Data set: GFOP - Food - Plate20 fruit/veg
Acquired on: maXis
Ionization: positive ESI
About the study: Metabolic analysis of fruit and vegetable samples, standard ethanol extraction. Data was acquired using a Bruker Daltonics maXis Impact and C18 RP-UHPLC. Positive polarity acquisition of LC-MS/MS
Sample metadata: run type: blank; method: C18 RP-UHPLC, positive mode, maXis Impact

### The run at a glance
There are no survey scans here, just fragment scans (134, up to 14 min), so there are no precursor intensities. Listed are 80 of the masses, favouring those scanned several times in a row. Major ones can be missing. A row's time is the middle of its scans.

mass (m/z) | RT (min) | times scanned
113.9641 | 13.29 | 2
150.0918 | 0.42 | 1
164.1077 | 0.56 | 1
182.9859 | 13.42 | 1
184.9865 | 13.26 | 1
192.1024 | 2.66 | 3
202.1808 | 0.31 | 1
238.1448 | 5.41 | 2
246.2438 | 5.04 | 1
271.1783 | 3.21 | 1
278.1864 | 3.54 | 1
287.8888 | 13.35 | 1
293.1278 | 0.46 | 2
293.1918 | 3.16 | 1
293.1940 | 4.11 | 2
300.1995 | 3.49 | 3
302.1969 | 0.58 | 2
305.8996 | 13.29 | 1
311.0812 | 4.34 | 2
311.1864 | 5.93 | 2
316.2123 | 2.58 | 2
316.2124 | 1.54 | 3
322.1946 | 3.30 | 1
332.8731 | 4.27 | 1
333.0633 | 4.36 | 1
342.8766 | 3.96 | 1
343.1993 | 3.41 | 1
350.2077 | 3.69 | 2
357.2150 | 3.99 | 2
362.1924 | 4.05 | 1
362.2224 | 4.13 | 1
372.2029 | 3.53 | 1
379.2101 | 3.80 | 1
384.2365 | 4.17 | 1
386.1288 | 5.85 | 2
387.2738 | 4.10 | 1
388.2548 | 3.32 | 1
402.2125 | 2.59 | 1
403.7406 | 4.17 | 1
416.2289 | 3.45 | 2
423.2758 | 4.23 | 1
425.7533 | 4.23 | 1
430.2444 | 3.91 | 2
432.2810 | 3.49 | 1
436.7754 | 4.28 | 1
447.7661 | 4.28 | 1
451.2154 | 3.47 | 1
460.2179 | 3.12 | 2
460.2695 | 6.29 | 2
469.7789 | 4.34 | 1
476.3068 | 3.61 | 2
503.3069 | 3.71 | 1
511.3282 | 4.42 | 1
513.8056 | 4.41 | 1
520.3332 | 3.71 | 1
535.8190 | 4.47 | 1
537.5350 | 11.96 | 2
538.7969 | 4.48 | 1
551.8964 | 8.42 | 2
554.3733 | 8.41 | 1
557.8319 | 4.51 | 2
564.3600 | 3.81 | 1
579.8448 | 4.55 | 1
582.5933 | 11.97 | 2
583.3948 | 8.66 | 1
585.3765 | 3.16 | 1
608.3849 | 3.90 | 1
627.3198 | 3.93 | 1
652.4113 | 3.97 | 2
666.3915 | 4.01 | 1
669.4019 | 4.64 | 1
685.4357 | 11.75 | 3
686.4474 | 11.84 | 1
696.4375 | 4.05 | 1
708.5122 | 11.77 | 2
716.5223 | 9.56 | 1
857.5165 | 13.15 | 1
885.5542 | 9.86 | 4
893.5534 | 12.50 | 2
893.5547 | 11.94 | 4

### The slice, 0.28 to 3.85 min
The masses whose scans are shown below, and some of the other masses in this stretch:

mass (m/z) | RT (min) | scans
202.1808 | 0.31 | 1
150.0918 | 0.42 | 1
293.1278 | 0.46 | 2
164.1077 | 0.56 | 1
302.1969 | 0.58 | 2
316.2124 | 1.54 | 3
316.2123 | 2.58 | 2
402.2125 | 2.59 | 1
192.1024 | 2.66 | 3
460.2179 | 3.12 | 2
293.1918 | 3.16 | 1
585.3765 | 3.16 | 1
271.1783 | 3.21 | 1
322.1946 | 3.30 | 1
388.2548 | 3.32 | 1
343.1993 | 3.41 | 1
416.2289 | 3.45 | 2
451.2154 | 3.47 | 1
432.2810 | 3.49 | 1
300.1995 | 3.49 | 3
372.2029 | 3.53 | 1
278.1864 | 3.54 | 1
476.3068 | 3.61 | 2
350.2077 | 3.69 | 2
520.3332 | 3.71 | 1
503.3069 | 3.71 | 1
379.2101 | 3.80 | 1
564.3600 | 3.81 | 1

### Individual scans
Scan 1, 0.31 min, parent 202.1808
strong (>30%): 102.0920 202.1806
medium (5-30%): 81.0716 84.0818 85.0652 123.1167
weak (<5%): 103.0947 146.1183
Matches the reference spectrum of 4-Hydroxy-1-(2-hydroxyethyl)-2,2,6,6-tetramethylpiperidine. Formula C11H23NO2, ion [M+H]+, structure CC1(C)CC(O)CC(C)(C)N1CCO.
Assigned peaks: m/z 202.1806 C11H24NO2+ (precursor) | m/z 146.1183 C7H16NO2+ loss of C4H8 | m/z 123.1167 C9H15+ | m/z 102.0920 C5H12NO+ loss of C6H12O | m/z 85.0652 C5H9O+ loss of C6H15NO | m/z 84.0818 C5H10N+ tetrahydropyridinium (piperidine type)

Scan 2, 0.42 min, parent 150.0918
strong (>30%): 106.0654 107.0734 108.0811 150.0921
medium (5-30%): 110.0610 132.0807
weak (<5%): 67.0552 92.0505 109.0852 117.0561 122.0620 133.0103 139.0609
Likely formula C9H11NO ([M+H]+, ion C9H12NO+). Confidence 0.74.
Assigned peaks: m/z 150.0921 C9H12NO+ (precursor) | m/z 132.0807 C9H10N+ loss of H2O | m/z 110.0610 C6H8NO+ loss of C3H4 | m/z 108.0811 C7H10N+ loss of C2H2O | m/z 107.0734 C7H9N+• | m/z 106.0654 C7H8N+ loss of C2H4O | m/z 92.0505 C6H6N+ loss of C3H6O | m/z 67.0552 C5H7+ loss of C4H5NO

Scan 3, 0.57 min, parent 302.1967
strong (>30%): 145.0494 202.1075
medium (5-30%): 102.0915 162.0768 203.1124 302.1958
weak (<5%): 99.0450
[M+H]+ of C15H27NO5, probably CC1(C)CC(O)CC(C)(C)N1CCOC(=O)CCC(=O)O. Confidence 0.72.
Candidates for C15H27NO5 [M+H]+, with the chance of each: CC1(C)CC(O)CC(C)(C)N1CCOC(=O)CCC(=O)O (0.72) | not listed (0.28)
Assigned peaks: m/z 302.1958 C15H28NO5+ (precursor) | m/z 202.1075 C9H16NO4+ loss of C6H12O | m/z 162.0768 C6H12NO4+ loss of C9H16O | m/z 145.0494 C6H9O4+ (piece *CCOC(=O)CCC(=O)O) | m/z 102.0915 C5H12NO+

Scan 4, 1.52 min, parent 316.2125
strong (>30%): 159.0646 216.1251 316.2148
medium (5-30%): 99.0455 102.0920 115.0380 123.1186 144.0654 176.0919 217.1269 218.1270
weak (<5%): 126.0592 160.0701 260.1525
Tentative composition C16H30NO5+. The call may need more than this one scan.

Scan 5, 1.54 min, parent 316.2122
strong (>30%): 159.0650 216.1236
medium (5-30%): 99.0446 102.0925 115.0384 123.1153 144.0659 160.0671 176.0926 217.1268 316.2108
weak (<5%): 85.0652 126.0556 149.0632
[M+H]+ of C16H29NO5; best candidate, uncertain: COC(=O)CCC(=O)OCCN1C(C)(C)CC(O)CC1(C)C. Confidence 0.64.
Candidates for C16H29NO5 [M+H]+, with the chance of each: COC(=O)CCC(=O)OCCN1C(C)(C)CC(O)CC1(C)C (0.64) | C=C(CC(=O)OC)OOCCN1C(C)(C)CC(O)CC1(C)C (0.06) | COC(=O)CCC(=O)OCCN1C(C)(C)CCC(O)C1(C)C (0.03) | not listed (0.27)
Assigned peaks: m/z 316.2108 C16H30NO5+ (precursor) | m/z 216.1236 C10H18NO4+ loss of C6H12O | m/z 176.0926 C7H14NO4+ loss of C9H16O | m/z 159.0650 C7H11O4+ loss of C9H19NO | m/z 144.0659 C6H10NO3+ loss of C10H20O2 | m/z 115.0384 C5H7O3+ | m/z 99.0446 C5H7O2+ | m/z 85.0652 C5H9O+

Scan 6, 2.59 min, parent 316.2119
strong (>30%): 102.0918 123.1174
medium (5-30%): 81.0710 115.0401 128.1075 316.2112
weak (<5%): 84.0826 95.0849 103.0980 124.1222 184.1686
Likely formula C16H29NO5 ([M+H]+, ion C16H30NO5+). Confidence 0.91. Class: Fatty Acyls.
Candidates for C16H29NO5 [M+H]+, with the chance of each: COC(=O)CCC(=O)OCCN1C(C)(C)CC(O)CC1(C)C (0.11) | CC1(C)CC(OC(=O)CCCC(=O)O)CC(C)(C)N1CCO (in silico) (0.03) | COC(=O)CCC(=O)OC1CC(C)(C)N(CCO)C(C)(C)C1 (in silico) (0.03) | not listed (0.83)
Assigned peaks: m/z 316.2112 C16H30NO5+ (precursor) | m/z 128.1075 C7H14NO+ loss of C9H16O4 | m/z 123.1174 C9H15+ loss of C7H15NO5 | m/z 115.0401 C5H7O3+ | m/z 102.0918 C5H12NO+ | m/z 81.0710 C6H9+

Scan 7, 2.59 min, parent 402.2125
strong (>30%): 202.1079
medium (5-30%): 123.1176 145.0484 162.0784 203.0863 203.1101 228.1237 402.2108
Likely formula C19H31NO8 ([M+H]+, ion C19H32NO8+). Confidence 0.98. Class: Carboxylic acids and derivatives.
Candidates for C19H31NO8 [M+H]+, with the chance of each: CC1(C)CC(OC(=O)CCC(=O)O)CC(C)(C)N1CCOC(=O)CCC(=O)O (in silico) (0.22) | not listed (0.78)
Assigned peaks: m/z 402.2108 C19H32NO8+ (precursor) | m/z 228.1237 C11H18NO4+ loss of C8H14O4 | m/z 203.0863 C16H11+ | m/z 202.1079 C9H16NO4+ | m/z 145.0484 C6H9O4+ | m/z 123.1176 C9H15+

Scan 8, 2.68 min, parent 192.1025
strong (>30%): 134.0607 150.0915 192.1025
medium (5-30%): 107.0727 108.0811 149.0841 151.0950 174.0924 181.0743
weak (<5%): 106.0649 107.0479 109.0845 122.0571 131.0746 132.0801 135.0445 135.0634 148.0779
Ion formula C11H14NO2+; adduct and structure open. Confidence 1.00. Class: Pyridines and derivatives.
Assigned peaks: m/z 192.1025 C11H14NO2+ (precursor) | m/z 174.0924 C11H12NO+ loss of H2O | m/z 150.0915 C9H12NO+ loss of C2H2O | m/z 149.0841 C9H11NO+• | m/z 134.0607 C8H8NO+ loss of C3H6O | m/z 132.0801 C9H10N+ loss of C2H4O2 | m/z 108.0811 C7H10N+ loss of C4H4O2 | m/z 107.0727 C7H9N+• | m/z 106.0649 C7H8N+ loss of C4H6O2

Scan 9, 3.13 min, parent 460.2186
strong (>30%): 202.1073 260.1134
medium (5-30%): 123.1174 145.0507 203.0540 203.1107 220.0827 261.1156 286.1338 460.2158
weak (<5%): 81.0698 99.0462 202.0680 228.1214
Tentative composition C21H34NO10+. Confidence 0.58.
Candidates for C21H33NO10 [M+H]+, with the chance of each: CC1(C)CC(OC(=O)CCC(=O)O)CC(C)(C)N1CCOC(=O)CCC(=O)OCC(=O)O (in silico) (0.11) | not listed (0.89)
Assigned peaks: m/z 460.2158 C21H34NO10+ (precursor) | m/z 260.1134 C11H18NO6+ | m/z 220.0827 C8H14NO6+ | m/z 203.0540 C8H11O6+ | m/z 202.1073 C9H16NO4+ | m/z 145.0507 C6H9O4+ | m/z 123.1174 C9H15+ | m/z 81.0698 C6H9+

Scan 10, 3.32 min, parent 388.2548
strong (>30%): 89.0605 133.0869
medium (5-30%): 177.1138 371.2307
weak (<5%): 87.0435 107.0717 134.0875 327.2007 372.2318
Ion formula C16H38NO9+; adduct and structure open. Confidence 0.99. Class: Organooxygen compounds.
Assigned peaks: m/z 177.1138 C11H15NO+• | m/z 133.0869 C6H13O3+ | m/z 89.0605 C4H9O2+

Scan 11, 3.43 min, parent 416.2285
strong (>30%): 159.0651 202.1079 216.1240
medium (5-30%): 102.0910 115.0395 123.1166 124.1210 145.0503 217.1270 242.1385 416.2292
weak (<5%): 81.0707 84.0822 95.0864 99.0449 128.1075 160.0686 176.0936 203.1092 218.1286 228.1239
Likely formula C20H33NO8 ([M+H]+, ion C20H34NO8+). Confidence 0.98.
Candidates for C20H33NO8 [M+H]+, with the chance of each: COC(=O)CCC(=O)OCCN1C(C)(C)CC(OC(=O)CCC(=O)O)CC1(C)C (in silico) (0.17) | not listed (0.83)
Assigned peaks: m/z 416.2292 C20H34NO8+ (precursor) | m/z 242.1385 C12H20NO4+ loss of C8H14O4 | m/z 216.1240 C10H18NO4+ | m/z 202.1079 C9H16NO4+ | m/z 159.0651 C7H11O4+ | m/z 145.0503 C6H9O4+ | m/z 123.1166 C9H15+ | m/z 115.0395 C5H7O3+ | m/z 102.0910 C5H12NO+ | m/z 81.0707 C6H9+

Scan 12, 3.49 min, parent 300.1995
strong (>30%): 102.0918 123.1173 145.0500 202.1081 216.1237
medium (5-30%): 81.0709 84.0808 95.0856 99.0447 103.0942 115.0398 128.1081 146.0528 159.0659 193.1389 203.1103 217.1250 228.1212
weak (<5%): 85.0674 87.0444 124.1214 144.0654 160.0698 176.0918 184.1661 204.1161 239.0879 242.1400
Reads as magnesium adduct ion (MgC12H31NO4Na+). Confidence 0.56.

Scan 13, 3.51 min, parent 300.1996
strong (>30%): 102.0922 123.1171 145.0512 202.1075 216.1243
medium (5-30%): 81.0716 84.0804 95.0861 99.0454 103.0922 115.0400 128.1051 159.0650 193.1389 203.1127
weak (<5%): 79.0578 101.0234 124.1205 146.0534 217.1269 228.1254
Reads as magnesium adduct ion (MgC12H31NO4Na+). Confidence 0.56.

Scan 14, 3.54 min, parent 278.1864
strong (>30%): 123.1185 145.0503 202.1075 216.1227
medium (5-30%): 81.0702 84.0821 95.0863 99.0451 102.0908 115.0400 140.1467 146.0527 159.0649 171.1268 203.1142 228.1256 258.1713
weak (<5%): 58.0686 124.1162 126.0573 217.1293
By mass alone: 99.0451 C5H7O2+, 95.0863 C7H11+, 81.0702 C6H9+.

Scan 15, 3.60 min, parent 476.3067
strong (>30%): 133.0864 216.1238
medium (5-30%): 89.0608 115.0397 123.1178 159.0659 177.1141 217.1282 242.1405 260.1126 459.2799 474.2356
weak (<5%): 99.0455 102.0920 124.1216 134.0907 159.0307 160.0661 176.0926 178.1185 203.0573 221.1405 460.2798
Ion formula C20H46NO11+; adduct and structure open. Confidence 0.93. Class: Organooxygen compounds.
Assigned peaks: m/z 459.2799 C20H43O11+ loss of NH3 | m/z 260.1126 C11H18NO6+ | m/z 216.1238 C10H18NO4+ | m/z 177.1141 C11H15NO+• | m/z 159.0659 C7H11O4+ | m/z 133.0864 C6H13O3+ | m/z 123.1178 C9H15+ | m/z 115.0397 C5H7O3+ | m/z 89.0608 C4H9O2+

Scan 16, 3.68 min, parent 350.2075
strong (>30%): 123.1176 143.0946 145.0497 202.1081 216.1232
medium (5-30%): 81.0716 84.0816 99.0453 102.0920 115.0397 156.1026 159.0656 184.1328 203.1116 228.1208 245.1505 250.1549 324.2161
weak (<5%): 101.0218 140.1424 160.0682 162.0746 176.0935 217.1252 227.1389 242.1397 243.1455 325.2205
Tentative composition C18H28N3O4+. The call may need more than this one scan. Confidence 0.58.
Assigned peaks: m/z 250.1549 C13H20N3O2+ loss of C5H8O2 | m/z 245.1505 C11H21N2O4+ loss of C7H7N | m/z 242.1397 C12H20NO4+ loss of C6H8N2 | m/z 216.1232 C10H18NO4+ loss of C8H10N2 | m/z 202.1081 C9H16NO4+ loss of C9H12N2 | m/z 184.1328 C10H18NO2+ loss of C8H10N2O2 | m/z 159.0656 C7H11O4+ loss of C11H17N3 | m/z 156.1026 C8H14NO2+ loss of C10H14N2O2 | m/z 145.0497 C6H9O4+ | m/z 123.1176 C9H15+ | m/z 115.0397 C5H7O3+ | m/z 102.0920 C5H12NO+ | m/z 84.0816 C5H10N+

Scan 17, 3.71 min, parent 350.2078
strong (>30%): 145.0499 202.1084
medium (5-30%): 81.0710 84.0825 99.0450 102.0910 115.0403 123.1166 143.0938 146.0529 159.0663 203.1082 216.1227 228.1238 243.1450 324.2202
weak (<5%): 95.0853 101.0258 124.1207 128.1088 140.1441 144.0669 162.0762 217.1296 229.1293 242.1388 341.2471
Tentative composition C18H28N3O4+. The call may need more than this one scan. Confidence 0.54.
Assigned peaks: m/z 228.1238 C11H18NO4+ loss of C7H10N2 | m/z 216.1227 C10H18NO4+ loss of C8H10N2 | m/z 202.1084 C9H16NO4+ loss of C9H12N2 | m/z 159.0663 C7H11O4+ loss of C11H17N3 | m/z 145.0499 C6H9O4+ | m/z 123.1166 C9H15+ | m/z 102.0910 C5H12NO+ | m/z 99.0450 C5H7O2+ | m/z 81.0710 C6H9+

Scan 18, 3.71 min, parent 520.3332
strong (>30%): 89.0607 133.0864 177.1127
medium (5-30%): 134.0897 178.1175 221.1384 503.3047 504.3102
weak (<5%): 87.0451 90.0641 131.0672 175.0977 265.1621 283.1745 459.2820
C22H46O12, [M+NH4]+: undecaethylene glycol or an isomer (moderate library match). OCCOCCOCCOCCOCCOCCOCCOCCOCCOCCOCCO. Compound class: Organic oxygen compounds / Organooxygen compounds.
Assigned peaks: m/z 503.3047 C22H47O12+ loss of NH3 | m/z 221.1384 C10H21O5+ | m/z 177.1127 C8H17O4+ | m/z 175.0977 C8H15O4+ | m/z 133.0864 C6H13O3+ | m/z 89.0607 C4H9O2+ | m/z 87.0451 C4H7O2+

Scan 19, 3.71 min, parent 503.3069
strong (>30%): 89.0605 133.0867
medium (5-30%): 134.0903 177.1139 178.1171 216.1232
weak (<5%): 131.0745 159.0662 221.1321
Appears at about the same time as scan 18, and the two masses fit one molecule, C22H46O12, as [M+NH4]+ there and [M+H]+ here. Neutral formula C22H46O12 ([M+H]+); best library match undecaethylene glycol, SMILES O(CCOCCOCCOCCOCCO)CCOCCOCCOCCOCCOCCO. Class: Organic oxygen compounds > Organooxygen compounds.
Assigned peaks: m/z 133.0867 C6H13O3+ (piece *CCOCCOCCO) | m/z 89.0605 C4H9O2+ (piece *CCOCCO)

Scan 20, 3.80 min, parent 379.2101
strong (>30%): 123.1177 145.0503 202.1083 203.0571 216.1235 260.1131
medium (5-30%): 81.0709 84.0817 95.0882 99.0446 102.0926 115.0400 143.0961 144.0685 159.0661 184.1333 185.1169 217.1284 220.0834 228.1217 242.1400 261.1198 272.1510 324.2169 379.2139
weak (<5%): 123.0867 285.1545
By mass alone: 123.1177 C9H15+, 99.0446 C5H7O2+, 84.0817 C5H10N+, 81.0709 C6H9+.

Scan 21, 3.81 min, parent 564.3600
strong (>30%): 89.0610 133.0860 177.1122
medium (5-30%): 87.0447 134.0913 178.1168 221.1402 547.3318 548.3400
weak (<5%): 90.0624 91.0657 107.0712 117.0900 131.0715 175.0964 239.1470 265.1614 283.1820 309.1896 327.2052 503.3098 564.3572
[M+NH4]+ of dodecaethylene glycol (C24H50O13); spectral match. OCCOCCOCCOCCOCCOCCOCCOCCOCCOCCOCCOCCO A positional isomer or stereoisomer could give the same spectrum. Belongs to Organic oxygen compounds > Organooxygen compounds.
Assigned peaks: m/z 564.3572 C24H54NO13+ (precursor) | m/z 547.3318 C24H51O13+ loss of NH3 | m/z 309.1896 C14H29O7+ (piece *CCOCCOCCOCCOCCOCCOCCO) | m/z 177.1122 C8H17O4+ (piece *CCOCCOCCOCCO) | m/z 175.0964 C8H15O4+ | m/z 133.0860 C6H13O3+ (piece *CCOCCOCCO) | m/z 117.0900 C6H13O2+ | m/z 87.0447 C4H7O2+

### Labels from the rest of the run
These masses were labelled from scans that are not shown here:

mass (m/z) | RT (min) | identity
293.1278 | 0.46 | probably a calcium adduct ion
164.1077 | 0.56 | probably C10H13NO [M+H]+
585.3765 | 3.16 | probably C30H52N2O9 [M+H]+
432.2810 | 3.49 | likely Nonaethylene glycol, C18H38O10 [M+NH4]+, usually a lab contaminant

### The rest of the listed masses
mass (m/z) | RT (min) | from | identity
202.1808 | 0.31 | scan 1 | putatively 4-Hydroxy-1-(2-hydroxyethyl)-2,2,6,6-tetramethylpiperidine, C11H23NO2 [M+H]+, usually a lab contaminant
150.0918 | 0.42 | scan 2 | probably C9H11NO [M+H]+
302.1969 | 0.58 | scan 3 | likely CC1(C)CC(O)CC(C)(C)N1CCOC(=O)CCC(=O)O, C15H27NO5 [M+H]+, usually a lab contaminant
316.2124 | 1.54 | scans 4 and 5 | tentatively COC(=O)CCC(=O)OCCN1C(C)(C)CC(O)CC1(C)C, C16H29NO5 [M+H]+, usually a lab contaminant
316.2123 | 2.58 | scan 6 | probably C16H29NO5 [M+H]+
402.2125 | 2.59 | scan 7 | probably C19H31NO8 [M+H]+
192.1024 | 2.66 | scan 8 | C11H14NO2+
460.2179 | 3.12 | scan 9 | tentatively C21H34NO10+
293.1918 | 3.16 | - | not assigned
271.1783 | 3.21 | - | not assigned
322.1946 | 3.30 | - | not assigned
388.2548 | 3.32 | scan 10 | C16H38NO9+, in a PEG-type series, so probably a contaminant
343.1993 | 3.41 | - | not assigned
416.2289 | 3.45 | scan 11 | probably C20H33NO8 [M+H]+
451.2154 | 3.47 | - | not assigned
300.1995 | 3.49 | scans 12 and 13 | probably a magnesium adduct ion
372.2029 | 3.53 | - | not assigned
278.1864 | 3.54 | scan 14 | not assigned
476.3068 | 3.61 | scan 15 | C20H46NO11+, in a PEG-type series, so probably a contaminant
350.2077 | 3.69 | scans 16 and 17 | tentatively C18H28N3O4+
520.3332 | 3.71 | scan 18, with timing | probably [M+NH4]+ of the molecule that gives 503.3069 (putatively undecaethylene glycol), usually a lab contaminant
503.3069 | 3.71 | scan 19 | putatively undecaethylene glycol, C22H46O12 [M+H]+, usually a lab contaminant
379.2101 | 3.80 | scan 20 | not assigned
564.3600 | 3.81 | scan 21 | putatively dodecaethylene glycol, C24H50O13 [M+NH4]+, usually a lab contaminant

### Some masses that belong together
- At 3.71 min, 2 masses probably come from one molecule, putatively undecaethylene glycol (C22H46O12), usually a lab contaminant: 503.3069 [M+H]+ and 520.3332 [M+NH4]+.